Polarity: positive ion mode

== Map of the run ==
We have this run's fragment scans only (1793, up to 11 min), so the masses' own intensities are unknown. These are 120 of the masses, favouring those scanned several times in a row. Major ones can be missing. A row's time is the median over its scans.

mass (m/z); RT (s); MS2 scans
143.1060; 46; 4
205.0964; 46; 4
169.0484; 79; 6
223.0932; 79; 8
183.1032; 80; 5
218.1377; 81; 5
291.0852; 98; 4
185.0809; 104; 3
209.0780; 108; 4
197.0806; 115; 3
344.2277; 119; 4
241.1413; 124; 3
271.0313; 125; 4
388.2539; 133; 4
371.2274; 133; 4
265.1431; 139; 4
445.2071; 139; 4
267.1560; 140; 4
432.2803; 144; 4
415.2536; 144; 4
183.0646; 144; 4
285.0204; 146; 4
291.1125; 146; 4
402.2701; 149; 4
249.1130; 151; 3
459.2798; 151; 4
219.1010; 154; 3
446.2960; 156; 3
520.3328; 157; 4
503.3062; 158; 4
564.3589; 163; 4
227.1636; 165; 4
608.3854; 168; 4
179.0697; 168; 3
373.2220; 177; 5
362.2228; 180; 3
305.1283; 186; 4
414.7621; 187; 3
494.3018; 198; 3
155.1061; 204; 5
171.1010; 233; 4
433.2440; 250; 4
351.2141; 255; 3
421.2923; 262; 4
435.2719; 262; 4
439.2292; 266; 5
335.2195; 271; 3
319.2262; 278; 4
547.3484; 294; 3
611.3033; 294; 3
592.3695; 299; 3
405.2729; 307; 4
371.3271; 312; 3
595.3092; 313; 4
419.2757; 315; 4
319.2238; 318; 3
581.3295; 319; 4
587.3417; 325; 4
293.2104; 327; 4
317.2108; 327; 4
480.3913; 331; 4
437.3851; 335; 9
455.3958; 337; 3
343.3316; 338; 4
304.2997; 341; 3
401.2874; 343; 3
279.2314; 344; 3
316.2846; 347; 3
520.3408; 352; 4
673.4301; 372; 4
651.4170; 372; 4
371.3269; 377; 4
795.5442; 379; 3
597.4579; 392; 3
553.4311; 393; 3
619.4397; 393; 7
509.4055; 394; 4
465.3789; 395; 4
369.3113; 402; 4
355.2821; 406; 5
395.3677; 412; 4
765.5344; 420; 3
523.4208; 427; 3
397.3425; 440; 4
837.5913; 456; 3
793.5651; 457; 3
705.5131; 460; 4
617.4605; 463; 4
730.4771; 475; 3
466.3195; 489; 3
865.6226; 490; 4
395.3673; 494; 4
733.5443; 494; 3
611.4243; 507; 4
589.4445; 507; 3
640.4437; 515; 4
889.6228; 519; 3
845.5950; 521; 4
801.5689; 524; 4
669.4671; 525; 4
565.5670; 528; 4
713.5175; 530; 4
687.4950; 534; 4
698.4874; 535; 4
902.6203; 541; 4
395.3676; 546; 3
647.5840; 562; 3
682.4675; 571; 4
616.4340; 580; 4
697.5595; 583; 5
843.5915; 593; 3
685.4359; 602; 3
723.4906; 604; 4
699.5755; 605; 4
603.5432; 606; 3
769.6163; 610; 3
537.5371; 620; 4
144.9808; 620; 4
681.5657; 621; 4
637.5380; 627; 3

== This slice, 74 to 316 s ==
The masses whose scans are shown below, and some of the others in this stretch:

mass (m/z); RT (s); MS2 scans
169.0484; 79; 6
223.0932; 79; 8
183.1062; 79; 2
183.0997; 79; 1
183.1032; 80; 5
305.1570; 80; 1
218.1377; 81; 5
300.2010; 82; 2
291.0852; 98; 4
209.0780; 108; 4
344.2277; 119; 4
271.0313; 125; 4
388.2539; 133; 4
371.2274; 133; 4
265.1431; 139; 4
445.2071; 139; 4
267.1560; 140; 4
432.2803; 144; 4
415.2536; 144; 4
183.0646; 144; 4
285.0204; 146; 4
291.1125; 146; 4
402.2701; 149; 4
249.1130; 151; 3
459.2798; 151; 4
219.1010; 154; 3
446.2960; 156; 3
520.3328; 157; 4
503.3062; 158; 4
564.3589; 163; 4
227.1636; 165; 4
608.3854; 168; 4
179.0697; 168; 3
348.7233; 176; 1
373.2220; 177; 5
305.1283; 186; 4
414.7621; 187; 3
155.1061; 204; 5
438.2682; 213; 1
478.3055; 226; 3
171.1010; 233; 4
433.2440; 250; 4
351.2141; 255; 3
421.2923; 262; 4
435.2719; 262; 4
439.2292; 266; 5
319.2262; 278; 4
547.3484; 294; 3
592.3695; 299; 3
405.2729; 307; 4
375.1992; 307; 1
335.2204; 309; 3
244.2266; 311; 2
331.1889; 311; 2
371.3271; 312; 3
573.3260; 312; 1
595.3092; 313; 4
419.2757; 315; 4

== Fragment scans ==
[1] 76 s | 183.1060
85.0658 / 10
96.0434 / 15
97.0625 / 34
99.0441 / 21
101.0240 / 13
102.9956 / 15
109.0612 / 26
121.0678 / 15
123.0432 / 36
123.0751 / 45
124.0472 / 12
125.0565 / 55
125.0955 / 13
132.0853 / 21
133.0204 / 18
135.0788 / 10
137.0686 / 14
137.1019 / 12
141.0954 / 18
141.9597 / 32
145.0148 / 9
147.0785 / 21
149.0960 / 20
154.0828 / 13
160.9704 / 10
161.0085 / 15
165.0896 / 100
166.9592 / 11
Neutral losses: C2H2O to 141.0954.

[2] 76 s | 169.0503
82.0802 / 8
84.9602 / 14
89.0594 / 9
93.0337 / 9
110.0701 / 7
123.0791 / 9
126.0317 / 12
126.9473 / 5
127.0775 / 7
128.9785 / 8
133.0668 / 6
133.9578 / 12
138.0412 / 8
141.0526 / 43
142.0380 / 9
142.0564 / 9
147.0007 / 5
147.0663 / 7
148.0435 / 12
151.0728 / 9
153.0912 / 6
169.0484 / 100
Ion formula probably C8H9O4+. A better scan would help confirm this.

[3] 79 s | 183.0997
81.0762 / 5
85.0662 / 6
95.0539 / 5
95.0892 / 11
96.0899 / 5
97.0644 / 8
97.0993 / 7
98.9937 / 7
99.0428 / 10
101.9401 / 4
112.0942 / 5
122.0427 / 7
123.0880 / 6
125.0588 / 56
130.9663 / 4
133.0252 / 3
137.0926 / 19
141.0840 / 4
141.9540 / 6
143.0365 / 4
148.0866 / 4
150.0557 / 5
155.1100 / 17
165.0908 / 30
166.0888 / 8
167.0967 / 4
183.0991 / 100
Neutral losses: C3H2O3 to 97.0993. Fragments with one fitting formula: 165.0908 C10H13O2+, 97.0644 C6H9O+.

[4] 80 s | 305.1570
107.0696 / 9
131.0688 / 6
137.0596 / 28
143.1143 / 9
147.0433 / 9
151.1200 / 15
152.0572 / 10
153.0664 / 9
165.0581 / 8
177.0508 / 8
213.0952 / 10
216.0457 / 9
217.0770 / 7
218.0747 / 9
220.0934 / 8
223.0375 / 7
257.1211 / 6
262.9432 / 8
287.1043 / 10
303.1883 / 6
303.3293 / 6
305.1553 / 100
Ion formula probably C12H26NaO7+. Another ion of the same compound would help confirm this.

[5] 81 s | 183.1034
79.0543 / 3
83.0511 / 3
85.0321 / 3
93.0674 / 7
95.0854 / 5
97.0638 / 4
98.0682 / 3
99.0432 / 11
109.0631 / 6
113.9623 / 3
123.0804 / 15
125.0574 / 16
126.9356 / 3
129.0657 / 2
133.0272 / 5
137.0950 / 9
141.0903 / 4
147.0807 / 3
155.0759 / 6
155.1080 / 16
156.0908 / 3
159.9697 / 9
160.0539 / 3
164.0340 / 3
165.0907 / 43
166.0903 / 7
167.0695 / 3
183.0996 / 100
Neutral losses: CO to 155.1080. Fragments with one fitting formula: 123.0804 C8H11O+, 95.0854 C7H11+, 79.0543 C6H7+.

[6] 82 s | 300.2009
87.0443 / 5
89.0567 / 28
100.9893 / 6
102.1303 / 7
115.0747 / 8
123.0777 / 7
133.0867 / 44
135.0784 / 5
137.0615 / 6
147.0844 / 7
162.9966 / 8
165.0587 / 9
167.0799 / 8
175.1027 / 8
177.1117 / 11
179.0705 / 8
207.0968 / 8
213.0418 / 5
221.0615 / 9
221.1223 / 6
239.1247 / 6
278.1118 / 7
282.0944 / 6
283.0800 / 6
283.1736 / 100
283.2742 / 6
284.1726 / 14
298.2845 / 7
Tentatively Hexaethylene glycol, OCCOCCOCCOCCOCCOCCO (C12H26O7, [M+NH4]+).
Peaks: 283.1736: C12H27O7+ (NH3 lost); 115.0747: C6H11O2+; 87.0443: C4H7O2+
Chance of each structure for C12H26O7 [M+NH4]+: Hexaethylene glycol, OCCOCCOCCOCCOCCOCCO: 0.56; not listed: 0.44

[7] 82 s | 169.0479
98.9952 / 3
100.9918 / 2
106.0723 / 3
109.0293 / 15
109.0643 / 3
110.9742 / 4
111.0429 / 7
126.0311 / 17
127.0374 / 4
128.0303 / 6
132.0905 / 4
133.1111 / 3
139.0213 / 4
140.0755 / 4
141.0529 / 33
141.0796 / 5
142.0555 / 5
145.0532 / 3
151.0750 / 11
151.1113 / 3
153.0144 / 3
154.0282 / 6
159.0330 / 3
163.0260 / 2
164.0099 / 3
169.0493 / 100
Neutral losses: CO to 141.0529. Fragments with one fitting formula: 109.0643 C7H9O+.

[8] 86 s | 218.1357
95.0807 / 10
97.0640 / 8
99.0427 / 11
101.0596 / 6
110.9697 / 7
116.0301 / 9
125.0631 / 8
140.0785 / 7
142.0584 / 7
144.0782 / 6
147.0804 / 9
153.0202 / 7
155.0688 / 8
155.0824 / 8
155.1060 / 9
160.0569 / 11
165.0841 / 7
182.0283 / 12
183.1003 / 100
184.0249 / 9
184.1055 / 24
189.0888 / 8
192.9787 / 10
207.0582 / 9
No annotation.

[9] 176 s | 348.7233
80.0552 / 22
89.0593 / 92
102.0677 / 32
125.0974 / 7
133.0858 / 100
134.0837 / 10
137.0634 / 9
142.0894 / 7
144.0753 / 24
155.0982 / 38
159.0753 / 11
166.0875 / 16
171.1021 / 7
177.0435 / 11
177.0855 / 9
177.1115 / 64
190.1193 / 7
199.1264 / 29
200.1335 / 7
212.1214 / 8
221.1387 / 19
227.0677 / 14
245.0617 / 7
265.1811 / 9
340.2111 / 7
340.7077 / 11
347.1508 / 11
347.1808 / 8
Fragments with one fitting formula: 133.0858 C6H13O3+, 89.0593 C4H9O2+.

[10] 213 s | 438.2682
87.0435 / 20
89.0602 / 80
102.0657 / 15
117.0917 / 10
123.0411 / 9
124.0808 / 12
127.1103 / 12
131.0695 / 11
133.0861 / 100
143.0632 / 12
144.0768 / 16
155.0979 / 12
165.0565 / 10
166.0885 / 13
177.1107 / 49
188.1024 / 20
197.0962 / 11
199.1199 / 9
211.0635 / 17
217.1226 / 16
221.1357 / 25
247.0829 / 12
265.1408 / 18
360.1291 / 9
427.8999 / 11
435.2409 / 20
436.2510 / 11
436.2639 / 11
Fragments with one fitting formula: 133.0861 C6H13O3+, 102.0657 C3H8N3O+, 89.0602 C4H9O2+, 87.0435 C4H7O2+.

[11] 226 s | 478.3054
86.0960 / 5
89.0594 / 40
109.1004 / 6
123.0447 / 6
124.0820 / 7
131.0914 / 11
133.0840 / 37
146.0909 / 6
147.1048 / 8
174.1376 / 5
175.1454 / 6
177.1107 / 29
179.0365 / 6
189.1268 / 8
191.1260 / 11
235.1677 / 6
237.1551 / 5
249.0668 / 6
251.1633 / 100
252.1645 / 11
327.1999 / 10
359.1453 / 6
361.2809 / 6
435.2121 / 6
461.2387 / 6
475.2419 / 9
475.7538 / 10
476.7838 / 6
Fragments with one fitting formula: 109.1004 C8H13+, 89.0594 C4H9O2+, 86.0960 C5H12N+.

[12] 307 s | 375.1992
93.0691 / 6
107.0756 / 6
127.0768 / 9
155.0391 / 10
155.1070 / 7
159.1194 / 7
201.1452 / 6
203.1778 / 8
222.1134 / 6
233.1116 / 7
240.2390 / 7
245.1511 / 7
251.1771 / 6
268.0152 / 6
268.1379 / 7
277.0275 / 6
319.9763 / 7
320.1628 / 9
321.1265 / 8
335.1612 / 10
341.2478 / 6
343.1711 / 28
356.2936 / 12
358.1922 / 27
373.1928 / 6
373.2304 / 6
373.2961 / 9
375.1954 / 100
Neutral losses: CH4O to 343.1711. Fragments with one fitting formula: 93.0691 C7H9+.

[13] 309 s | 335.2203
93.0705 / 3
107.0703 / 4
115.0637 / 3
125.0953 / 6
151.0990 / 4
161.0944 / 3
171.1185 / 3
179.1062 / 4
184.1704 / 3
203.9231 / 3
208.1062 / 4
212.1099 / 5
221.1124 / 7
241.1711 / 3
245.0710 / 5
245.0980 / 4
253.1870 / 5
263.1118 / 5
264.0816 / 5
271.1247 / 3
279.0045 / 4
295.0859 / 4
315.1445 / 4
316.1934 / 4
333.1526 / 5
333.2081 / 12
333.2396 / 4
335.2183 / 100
Ion formula probably C18H32NaO4+. A better scan would help confirm this.

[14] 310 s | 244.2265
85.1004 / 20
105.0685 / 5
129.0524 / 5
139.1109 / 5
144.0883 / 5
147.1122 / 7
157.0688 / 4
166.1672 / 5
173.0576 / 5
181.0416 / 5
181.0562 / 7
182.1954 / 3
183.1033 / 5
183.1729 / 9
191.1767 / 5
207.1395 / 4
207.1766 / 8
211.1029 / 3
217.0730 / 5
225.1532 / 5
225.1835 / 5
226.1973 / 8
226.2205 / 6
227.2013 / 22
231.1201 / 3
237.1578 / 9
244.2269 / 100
Ion formula probably C14H30NO2+.

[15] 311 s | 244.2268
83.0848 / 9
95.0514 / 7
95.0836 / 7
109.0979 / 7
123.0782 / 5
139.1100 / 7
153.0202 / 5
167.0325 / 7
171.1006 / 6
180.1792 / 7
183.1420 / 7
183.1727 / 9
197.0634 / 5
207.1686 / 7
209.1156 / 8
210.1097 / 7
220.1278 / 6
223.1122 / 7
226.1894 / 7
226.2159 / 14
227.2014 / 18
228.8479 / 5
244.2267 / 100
Ion formula probably C14H30NO2+.

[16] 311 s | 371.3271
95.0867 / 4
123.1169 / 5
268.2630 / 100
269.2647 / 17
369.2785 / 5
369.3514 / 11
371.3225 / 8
The ion is C21H43N2O3+. A better scan would help confirm this.
Peaks: 371.3225: C21H43N2O3+ precursor; 268.2630: C17H34NO+; 123.1169: C9H15+

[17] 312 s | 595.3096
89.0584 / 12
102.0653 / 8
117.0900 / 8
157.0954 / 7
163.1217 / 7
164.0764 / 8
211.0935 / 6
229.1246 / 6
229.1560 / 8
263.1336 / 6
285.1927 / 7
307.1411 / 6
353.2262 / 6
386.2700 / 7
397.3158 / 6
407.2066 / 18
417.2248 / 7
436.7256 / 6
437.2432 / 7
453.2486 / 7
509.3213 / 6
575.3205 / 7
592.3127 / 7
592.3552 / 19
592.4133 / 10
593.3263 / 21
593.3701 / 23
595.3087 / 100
Ion formula probably C30H44N4NaO7+. Another ion of the same compound would help confirm this.
Peaks: 595.3087: C30H44N4NaO7+ precursor; 386.2700: C27H34N2+•; 307.1411: C17H20N2NaO2+; 285.1927: C16H26N2NaO+; 263.1336: C9H19N4O5+; 229.1560: C14H22NaO+; 211.0935: C9H16NaO4+; 163.1217: C10H15N2+; 117.0900: C6H13O2+; 102.0653: C3H8N3O+

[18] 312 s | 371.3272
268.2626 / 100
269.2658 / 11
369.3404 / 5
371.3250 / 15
The ion is C21H43N2O3+. A better scan would help confirm this.
Peaks: 371.3250: C21H43N2O3+ precursor; 268.2626: C17H34NO+

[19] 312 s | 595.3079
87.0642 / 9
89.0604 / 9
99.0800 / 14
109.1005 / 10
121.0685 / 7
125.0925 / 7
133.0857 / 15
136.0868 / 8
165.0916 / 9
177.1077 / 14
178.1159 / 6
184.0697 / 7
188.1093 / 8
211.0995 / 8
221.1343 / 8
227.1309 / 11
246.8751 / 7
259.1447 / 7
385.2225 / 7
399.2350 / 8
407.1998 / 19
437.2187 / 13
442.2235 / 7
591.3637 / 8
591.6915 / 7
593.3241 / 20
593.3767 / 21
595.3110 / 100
Fragments with one fitting formula: 133.0857 C6H13O3+, 109.1005 C8H13+, 99.0800 C6H11O+.

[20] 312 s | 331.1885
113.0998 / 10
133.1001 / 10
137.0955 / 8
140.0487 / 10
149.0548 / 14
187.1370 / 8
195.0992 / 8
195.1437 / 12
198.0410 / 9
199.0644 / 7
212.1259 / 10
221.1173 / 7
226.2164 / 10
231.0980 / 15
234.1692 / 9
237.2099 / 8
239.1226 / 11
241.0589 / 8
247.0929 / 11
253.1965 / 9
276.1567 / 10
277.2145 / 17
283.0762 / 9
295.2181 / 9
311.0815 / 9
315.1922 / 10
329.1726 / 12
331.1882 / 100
Ion formula probably C20H27O4+. A better scan would help confirm this.

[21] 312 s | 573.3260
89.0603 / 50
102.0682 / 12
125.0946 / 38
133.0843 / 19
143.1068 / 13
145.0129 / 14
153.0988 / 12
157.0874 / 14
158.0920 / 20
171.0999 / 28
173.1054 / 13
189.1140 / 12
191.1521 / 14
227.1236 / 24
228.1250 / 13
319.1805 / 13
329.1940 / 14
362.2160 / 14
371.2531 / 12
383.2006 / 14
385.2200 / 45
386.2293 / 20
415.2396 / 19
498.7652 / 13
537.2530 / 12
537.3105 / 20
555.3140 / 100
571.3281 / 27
Ion formula probably C30H45N4O7+. A better scan would help confirm this.
Peaks: 555.3140: C30H43N4O6+ (H2O lost); 385.2200: C20H33O7+; 383.2006: C27H27O2+; 371.2531: C19H35N2O5+; 362.2160: C17H32NO7+; 329.1940: C17H29O6+; 319.1805: C21H23N2O+; 228.1250: C14H16N2O+•; 227.1236: C7H19N2O6+; 189.1140: C12H15NO+•; 158.0920: C6H12N3O2+; 157.0874: C11H11N+•; 145.0129: C5H5O5+; 143.1068: C8H15O2+

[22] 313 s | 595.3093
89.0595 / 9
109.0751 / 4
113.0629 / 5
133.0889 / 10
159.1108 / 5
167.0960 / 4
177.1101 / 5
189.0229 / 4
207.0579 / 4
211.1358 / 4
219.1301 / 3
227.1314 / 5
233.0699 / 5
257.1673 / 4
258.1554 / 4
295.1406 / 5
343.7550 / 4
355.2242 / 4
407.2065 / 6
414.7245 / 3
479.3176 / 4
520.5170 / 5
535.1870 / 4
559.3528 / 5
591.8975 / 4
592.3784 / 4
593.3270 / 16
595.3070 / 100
Ion formula probably C30H44N4NaO7+. Another ion of the same compound would help confirm this.

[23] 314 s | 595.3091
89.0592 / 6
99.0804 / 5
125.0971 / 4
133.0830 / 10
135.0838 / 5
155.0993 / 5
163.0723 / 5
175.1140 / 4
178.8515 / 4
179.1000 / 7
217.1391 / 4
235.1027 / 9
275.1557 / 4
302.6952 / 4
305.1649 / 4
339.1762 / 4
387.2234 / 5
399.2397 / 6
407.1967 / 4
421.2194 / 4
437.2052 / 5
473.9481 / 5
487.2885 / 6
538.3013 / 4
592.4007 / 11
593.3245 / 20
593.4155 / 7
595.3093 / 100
Ion formula probably C30H44N4NaO7+. Another ion of the same compound would help confirm this.

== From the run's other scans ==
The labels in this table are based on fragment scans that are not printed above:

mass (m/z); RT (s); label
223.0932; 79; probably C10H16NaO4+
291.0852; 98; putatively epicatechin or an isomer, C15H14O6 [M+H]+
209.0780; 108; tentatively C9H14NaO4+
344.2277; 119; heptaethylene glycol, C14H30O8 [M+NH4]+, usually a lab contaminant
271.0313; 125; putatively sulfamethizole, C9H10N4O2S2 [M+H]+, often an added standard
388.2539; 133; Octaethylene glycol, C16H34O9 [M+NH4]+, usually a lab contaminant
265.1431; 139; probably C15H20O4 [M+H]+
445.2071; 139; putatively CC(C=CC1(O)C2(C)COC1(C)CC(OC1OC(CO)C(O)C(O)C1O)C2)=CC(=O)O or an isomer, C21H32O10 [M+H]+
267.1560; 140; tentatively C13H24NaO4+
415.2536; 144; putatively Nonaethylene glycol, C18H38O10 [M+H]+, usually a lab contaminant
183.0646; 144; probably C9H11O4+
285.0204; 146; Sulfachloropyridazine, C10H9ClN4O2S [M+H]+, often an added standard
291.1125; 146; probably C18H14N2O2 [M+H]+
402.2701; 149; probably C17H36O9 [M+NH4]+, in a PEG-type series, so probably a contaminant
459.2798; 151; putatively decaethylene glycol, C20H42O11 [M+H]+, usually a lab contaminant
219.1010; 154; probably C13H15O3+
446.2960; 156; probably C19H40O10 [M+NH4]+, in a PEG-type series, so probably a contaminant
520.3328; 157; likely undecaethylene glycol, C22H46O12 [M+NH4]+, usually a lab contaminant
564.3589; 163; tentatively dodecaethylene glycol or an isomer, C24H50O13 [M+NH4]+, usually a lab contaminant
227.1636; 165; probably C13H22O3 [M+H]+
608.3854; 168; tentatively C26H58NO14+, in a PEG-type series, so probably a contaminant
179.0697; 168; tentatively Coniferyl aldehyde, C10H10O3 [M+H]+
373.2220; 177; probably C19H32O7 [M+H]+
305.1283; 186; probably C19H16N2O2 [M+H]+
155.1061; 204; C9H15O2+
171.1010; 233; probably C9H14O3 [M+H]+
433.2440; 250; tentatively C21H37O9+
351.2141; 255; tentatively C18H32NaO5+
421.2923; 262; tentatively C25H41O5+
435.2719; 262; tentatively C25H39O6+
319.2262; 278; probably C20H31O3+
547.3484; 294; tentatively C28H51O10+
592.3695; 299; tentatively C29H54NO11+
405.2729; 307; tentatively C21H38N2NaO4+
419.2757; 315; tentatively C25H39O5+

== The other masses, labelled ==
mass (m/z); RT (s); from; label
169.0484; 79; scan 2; tentatively C8H9O4+
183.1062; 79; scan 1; not assigned
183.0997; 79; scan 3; not assigned
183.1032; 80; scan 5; not assigned
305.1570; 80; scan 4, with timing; probably [M+Na]+ of the molecule that gives 300.2010 (tentatively Hexaethylene glycol), usually a lab contaminant
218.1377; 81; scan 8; not assigned
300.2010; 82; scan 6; tentatively Hexaethylene glycol, C12H26O7 [M+NH4]+, usually a lab contaminant
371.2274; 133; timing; probably [M+H]+ of the molecule that gives 388.2539 (Octaethylene glycol), usually a lab contaminant
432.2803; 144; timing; probably [M+NH4]+ of the molecule that gives 415.2536 (putatively Nonaethylene glycol), usually a lab contaminant
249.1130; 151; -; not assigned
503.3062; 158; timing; probably [M+H]+ of the molecule that gives 520.3328 (likely undecaethylene glycol), usually a lab contaminant
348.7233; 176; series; probably a PEG-type polymer or detergent, one of a series 44.026 Da apart in neutral mass
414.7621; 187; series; probably a PEG-type polymer or detergent, one of a series 44.026 Da apart in neutral mass
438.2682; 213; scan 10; not assigned
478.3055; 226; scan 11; not assigned
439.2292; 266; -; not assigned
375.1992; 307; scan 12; not assigned
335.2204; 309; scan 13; tentatively C18H32NaO4+
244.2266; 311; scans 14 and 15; tentatively C14H30NO2+
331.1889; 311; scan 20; tentatively C20H27O4+
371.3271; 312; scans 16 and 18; probably C21H43N2O3+
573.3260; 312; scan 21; tentatively C30H45N4O7+
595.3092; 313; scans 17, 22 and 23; tentatively C30H44N4NaO7+

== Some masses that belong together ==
- At 82 s, 2 masses probably come from one molecule, tentatively Hexaethylene glycol (C12H26O7), usually a lab contaminant: 300.2010 [M+NH4]+ and 305.1570 [M+Na]+.
- At 133 s, 2 masses probably come from one molecule, Octaethylene glycol (C16H34O9), usually a lab contaminant: 388.2539 [M+NH4]+ and 371.2274 [M+H]+.
- At 144 s, 2 masses probably come from one molecule, putatively Nonaethylene glycol (C18H38O10), usually a lab contaminant: 415.2536 [M+H]+ and 432.2803 [M+NH4]+.
- At 157 s, 2 masses probably come from one molecule, likely undecaethylene glycol (C22H46O12), usually a lab contaminant: 520.3328 [M+NH4]+ and 503.3062 [M+H]+.